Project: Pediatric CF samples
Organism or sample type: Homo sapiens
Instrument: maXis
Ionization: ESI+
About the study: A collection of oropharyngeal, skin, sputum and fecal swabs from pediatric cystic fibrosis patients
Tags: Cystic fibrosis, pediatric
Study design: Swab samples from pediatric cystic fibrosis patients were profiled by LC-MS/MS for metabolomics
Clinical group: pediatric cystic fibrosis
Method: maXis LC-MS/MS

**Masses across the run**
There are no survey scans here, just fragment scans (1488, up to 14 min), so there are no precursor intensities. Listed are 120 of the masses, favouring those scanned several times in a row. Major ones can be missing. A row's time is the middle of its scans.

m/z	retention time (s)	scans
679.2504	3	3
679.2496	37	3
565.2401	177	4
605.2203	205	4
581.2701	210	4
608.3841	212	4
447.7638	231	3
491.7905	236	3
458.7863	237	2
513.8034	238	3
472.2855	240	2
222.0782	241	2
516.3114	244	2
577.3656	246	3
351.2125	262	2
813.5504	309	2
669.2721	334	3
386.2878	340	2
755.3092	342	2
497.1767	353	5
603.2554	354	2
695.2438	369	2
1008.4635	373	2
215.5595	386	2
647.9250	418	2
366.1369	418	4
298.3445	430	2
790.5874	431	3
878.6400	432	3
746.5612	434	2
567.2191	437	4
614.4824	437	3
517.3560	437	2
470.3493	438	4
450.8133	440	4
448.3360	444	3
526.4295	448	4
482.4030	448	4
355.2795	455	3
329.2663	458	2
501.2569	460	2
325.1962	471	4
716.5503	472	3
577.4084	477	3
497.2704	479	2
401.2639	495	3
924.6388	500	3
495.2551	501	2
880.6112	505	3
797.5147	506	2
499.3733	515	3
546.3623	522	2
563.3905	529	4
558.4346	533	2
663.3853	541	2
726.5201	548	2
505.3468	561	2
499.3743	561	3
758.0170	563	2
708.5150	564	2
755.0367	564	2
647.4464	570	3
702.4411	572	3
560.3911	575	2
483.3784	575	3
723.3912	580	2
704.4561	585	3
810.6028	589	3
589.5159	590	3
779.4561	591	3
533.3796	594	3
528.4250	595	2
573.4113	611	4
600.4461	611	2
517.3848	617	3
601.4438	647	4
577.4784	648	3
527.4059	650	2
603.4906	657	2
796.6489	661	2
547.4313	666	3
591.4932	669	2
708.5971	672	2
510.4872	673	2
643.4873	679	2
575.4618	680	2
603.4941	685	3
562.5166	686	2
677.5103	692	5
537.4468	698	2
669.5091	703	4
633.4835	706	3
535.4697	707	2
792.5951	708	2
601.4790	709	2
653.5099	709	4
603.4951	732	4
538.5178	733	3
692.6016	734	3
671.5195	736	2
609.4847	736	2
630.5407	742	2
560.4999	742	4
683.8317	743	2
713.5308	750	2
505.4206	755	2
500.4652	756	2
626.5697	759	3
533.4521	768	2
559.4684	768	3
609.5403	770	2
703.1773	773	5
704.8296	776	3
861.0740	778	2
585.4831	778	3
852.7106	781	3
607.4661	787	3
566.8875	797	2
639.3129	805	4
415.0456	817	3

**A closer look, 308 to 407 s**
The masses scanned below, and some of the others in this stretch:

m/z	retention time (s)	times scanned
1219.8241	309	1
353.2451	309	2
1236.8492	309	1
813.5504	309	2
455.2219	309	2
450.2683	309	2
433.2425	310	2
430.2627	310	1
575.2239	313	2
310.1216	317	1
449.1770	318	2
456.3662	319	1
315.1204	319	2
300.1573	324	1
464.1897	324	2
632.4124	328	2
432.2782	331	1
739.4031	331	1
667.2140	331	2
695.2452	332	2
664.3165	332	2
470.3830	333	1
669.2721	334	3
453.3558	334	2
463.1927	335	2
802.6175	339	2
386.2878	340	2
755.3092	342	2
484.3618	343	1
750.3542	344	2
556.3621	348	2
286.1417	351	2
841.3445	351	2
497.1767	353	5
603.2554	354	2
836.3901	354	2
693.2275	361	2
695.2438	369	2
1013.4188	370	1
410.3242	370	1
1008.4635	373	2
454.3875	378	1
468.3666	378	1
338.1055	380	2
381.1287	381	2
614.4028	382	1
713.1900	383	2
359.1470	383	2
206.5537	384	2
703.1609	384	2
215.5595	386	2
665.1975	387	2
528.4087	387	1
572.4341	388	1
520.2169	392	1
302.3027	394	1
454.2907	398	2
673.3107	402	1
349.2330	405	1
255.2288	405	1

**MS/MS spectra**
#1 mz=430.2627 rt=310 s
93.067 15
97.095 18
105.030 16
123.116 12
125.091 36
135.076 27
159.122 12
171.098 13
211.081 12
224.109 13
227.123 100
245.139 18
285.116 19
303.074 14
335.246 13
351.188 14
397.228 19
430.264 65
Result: By mass alone: 123.116 C9H15+.

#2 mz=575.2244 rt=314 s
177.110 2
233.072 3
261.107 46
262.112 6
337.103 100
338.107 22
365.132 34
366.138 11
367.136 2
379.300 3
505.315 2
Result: Ion formula probably C31H36NaO9+.

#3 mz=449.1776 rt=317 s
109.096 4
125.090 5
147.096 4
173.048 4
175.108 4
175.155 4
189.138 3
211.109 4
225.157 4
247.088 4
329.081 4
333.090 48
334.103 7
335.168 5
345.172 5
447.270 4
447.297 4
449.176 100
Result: Ion formula probably C21H30NaO9+. A better scan would help confirm this.

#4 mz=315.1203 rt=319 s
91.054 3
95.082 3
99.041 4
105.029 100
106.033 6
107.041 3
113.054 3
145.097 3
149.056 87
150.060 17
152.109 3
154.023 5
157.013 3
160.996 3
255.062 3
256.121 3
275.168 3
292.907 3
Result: Ion formula C18H19O5+; adduct and structure open. Much of the strong signal is not assigned to this ion.

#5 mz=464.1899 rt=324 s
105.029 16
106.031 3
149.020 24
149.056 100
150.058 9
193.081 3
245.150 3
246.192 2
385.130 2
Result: Ion formula C23H30NO9+; adduct and structure open. A better scan would help confirm this. Much of the strong signal is not assigned to this ion.

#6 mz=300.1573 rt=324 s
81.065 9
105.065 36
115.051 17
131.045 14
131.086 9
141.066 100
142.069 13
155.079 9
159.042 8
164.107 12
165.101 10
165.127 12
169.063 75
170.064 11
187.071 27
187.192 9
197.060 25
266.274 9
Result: By mass alone: 164.107 C10H14NO+, 131.086 C10H11+, 105.065 C3H9N2O2+.

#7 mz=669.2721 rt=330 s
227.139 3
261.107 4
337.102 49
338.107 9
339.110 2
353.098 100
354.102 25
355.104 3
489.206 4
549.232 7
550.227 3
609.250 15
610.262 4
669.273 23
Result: Ion formula probably C30H46NaO15+. Confidence 0.69.
Peak formulas, by exact mass:
m/z 609.250 C28H42NaO13+
m/z 669.273 precursor

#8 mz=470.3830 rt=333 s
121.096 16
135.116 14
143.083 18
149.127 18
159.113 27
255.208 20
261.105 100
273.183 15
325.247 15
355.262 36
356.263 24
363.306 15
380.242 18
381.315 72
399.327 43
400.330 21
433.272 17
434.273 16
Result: Ion formula probably C27H52NO5+. Much of the strong signal is not assigned to this ion.

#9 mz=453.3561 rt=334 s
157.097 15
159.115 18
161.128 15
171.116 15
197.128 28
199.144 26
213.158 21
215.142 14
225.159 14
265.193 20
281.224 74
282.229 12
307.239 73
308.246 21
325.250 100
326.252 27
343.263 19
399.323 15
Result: Ion formula probably C27H49O5+. A better scan would help confirm this. Much of the strong signal is not assigned to this ion.

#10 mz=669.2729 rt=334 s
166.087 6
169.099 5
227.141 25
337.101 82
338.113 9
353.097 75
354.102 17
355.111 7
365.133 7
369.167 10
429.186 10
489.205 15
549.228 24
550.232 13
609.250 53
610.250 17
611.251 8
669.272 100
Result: Ion formula probably C30H46NaO15+. A better scan would help confirm this. Confidence 0.64.
Peak formulas, by exact mass:
m/z 227.141 C14H20NaO+
m/z 355.111 C27H15O+
m/z 365.133 C29H17+
m/z 369.167 C20H26NaO5+
m/z 429.186 C22H30NaO7+
m/z 549.228 C26H38NaO11+
m/z 609.250 C28H42NaO13+
m/z 669.272 precursor

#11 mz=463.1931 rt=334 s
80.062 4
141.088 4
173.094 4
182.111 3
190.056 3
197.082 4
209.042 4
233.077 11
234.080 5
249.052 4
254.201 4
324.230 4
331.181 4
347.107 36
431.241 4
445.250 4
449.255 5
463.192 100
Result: No confident match or formula.

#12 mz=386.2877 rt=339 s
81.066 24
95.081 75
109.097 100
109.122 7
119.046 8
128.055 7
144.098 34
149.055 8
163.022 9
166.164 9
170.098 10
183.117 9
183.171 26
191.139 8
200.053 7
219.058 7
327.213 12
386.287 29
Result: Precursor loses C3H9N to 327.213.

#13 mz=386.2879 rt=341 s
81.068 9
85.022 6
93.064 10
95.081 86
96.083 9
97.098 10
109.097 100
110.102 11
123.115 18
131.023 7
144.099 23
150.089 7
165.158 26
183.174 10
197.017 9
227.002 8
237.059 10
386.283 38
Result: Ion formula probably C21H40NO5+. Much of the strong signal is not assigned to this ion.

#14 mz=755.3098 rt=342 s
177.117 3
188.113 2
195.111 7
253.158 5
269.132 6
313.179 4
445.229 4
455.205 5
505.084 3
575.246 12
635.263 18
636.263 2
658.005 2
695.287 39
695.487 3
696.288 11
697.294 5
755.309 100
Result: Ion formula probably C34H52NaO17+. A better scan would help confirm this. Confidence 0.83.
Peak formulas, by exact mass:
m/z 253.158 C18H21O+
m/z 269.132 C21H17+
m/z 313.179 C20H25O3+
m/z 455.205 C24H32NaO7+
m/z 575.246 C28H40NaO11+
m/z 635.263 C30H44NaO13+
m/z 695.287 C32H48NaO15+
m/z 755.309 precursor

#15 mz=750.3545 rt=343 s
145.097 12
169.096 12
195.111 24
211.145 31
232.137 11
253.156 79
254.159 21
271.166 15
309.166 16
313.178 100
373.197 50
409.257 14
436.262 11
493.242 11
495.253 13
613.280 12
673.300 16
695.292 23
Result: Ion formula probably C34H56NO17+. Another ion of the same compound would help confirm this.

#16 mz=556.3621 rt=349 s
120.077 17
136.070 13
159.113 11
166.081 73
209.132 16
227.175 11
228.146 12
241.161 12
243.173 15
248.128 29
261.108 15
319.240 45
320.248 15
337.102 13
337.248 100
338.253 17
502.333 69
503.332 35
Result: Ion formula C33H50NO6+; adduct and structure open.

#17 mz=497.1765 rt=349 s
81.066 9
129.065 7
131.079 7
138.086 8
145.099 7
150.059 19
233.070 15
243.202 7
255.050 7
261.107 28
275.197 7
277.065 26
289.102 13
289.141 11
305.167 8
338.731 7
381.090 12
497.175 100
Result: Ion formula probably C25H30NaO9+. A better scan would help confirm this.

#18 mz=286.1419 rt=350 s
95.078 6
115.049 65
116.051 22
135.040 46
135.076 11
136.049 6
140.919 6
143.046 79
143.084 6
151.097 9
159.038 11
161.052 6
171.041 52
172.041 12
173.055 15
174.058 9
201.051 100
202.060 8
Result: No confident match or formula.

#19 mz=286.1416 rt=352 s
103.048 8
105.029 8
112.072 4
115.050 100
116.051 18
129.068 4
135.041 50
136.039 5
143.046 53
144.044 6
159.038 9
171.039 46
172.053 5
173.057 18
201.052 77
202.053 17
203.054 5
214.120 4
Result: No annotation.

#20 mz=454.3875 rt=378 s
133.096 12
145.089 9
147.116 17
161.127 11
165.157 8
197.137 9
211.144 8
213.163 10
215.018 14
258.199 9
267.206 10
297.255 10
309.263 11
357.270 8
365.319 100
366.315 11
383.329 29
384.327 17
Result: [M+NH4]+ of C27H48O4; a weak lead is 5beta-cholestane-3alpha,7alpha,12alpha,26-tetrol, CC(CO)CCCC(C)C1CCC2C3C(O)CC4CC(O)CCC4(C)C3CC(O)C12C or something close to it. Confidence 0.58.
Possible structures for C27H48O4 [M+NH4]+ (probability):
5beta-cholestane-3alpha,7alpha,12alpha,26-tetrol, CC(CO)CCCC(C)C1CCC2C3C(O)CC4CC(O)CCC4(C)C3CC(O)C12C (0.22)
Cholestane-3,7,12,25-tetrol, CC(CCCC(C)(C)O)C1CCC2C3C(O)CC4CC(O)CCC4(C)C3CC(O)C12C (0.09)
CC(C)CCC(O)C(C)C1CCC2C3C(O)CC4CC(O)CCC4(C)C3CC(O)C12C (0.05)
5beta-Cholestane-3alpha,7alpha,12alpha,23-tetrol, CC(C)CC(O)CC(C)C1CCC2C3C(O)CC4CC(O)CCC4(C)C3CC(O)C12C (0.04)
other (0.60)
Peak formulas, by exact mass:
m/z 147.116 C11H15+
m/z 213.163 C16H21+
m/z 365.319 C27H41+
m/z 366.315 C26H40N+
m/z 383.329 C27H43O+
m/z 384.327 C26H42NO+

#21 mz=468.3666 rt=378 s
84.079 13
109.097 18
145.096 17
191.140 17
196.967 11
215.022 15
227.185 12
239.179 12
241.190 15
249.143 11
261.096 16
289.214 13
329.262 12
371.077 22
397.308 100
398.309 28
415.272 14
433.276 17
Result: Ion C27H50NO5+, likely [M+NH4]+ of C27H46O5; structure open. Much of the strong signal is not assigned to this ion.

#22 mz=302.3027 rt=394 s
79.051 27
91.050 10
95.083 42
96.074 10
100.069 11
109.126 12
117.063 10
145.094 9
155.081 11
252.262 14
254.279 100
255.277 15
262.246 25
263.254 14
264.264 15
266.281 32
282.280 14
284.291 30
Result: Precursor loses 2 H2O to 266.281.

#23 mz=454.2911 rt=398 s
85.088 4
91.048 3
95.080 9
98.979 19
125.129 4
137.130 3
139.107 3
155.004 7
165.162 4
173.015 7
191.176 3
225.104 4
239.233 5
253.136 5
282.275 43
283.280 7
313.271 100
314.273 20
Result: LPE 16:0, C21H44NO7P, [M+H]+; lysophosphatidylethanolamine by its class-specific fragments.
Peak formulas, by exact mass:
m/z 165.162 C12H21+

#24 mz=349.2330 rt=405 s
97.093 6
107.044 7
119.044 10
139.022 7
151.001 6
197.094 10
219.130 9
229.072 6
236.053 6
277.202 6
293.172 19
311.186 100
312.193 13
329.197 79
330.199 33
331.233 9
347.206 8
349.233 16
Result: Precursor loses C4H8 to 293.172.

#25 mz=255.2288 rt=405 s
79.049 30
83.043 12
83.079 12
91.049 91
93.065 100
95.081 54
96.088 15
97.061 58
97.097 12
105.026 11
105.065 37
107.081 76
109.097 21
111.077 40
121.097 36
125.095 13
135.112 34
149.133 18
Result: Unknown.

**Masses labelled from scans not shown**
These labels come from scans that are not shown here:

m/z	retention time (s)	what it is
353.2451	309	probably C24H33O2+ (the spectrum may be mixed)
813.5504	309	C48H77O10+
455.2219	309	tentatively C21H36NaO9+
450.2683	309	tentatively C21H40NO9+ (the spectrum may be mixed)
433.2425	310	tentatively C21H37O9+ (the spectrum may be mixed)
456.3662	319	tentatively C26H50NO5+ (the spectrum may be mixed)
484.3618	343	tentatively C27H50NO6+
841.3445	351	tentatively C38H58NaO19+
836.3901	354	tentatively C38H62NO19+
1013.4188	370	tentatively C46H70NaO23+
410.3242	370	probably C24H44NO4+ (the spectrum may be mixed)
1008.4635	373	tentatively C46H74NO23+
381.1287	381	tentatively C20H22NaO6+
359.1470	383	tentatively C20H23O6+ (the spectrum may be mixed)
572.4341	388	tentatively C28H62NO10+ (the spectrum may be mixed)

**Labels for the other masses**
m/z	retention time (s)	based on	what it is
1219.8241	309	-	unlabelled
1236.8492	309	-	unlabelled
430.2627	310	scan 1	unlabelled
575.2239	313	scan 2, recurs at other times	tentatively C31H36NaO9+ (perhaps background, or a peak's tail)
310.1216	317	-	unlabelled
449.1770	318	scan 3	tentatively C21H30NaO9+
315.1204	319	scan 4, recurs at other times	probably C18H19O5+ (the spectrum may be mixed) (perhaps background, or a peak's tail)
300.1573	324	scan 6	unlabelled
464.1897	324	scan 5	probably C23H30NO9+ (the spectrum may be mixed)
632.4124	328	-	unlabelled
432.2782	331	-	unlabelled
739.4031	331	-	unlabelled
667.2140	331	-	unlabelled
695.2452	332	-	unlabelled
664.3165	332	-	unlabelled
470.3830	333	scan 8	tentatively C27H52NO5+ (the spectrum may be mixed)
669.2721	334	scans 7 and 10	tentatively C30H46NaO15+
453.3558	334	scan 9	tentatively C27H49O5+ (the spectrum may be mixed)
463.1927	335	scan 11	unlabelled
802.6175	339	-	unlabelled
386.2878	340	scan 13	tentatively C21H40NO5+ (the spectrum may be mixed)
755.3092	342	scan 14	tentatively C34H52NaO17+
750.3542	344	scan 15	tentatively C34H56NO17+
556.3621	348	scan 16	probably C33H50NO6+
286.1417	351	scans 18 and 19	unlabelled
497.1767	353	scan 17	tentatively C25H30NaO9+
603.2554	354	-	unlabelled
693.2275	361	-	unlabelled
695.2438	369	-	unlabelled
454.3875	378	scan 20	tentatively 5beta-cholestane-3alpha,7alpha,12alpha,26-tetrol or an isomer, C27H48O4 [M+NH4]+
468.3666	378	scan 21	probably C27H46O5 [M+NH4]+ (the spectrum may be mixed)
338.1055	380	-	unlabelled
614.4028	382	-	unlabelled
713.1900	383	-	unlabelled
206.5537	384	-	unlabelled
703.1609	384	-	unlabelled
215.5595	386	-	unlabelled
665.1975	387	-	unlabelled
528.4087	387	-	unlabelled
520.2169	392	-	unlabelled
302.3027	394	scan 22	unlabelled
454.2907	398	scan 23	LPE 16:0, C21H44NO7P [M+H]+
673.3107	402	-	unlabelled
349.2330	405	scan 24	unlabelled
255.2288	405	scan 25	unlabelled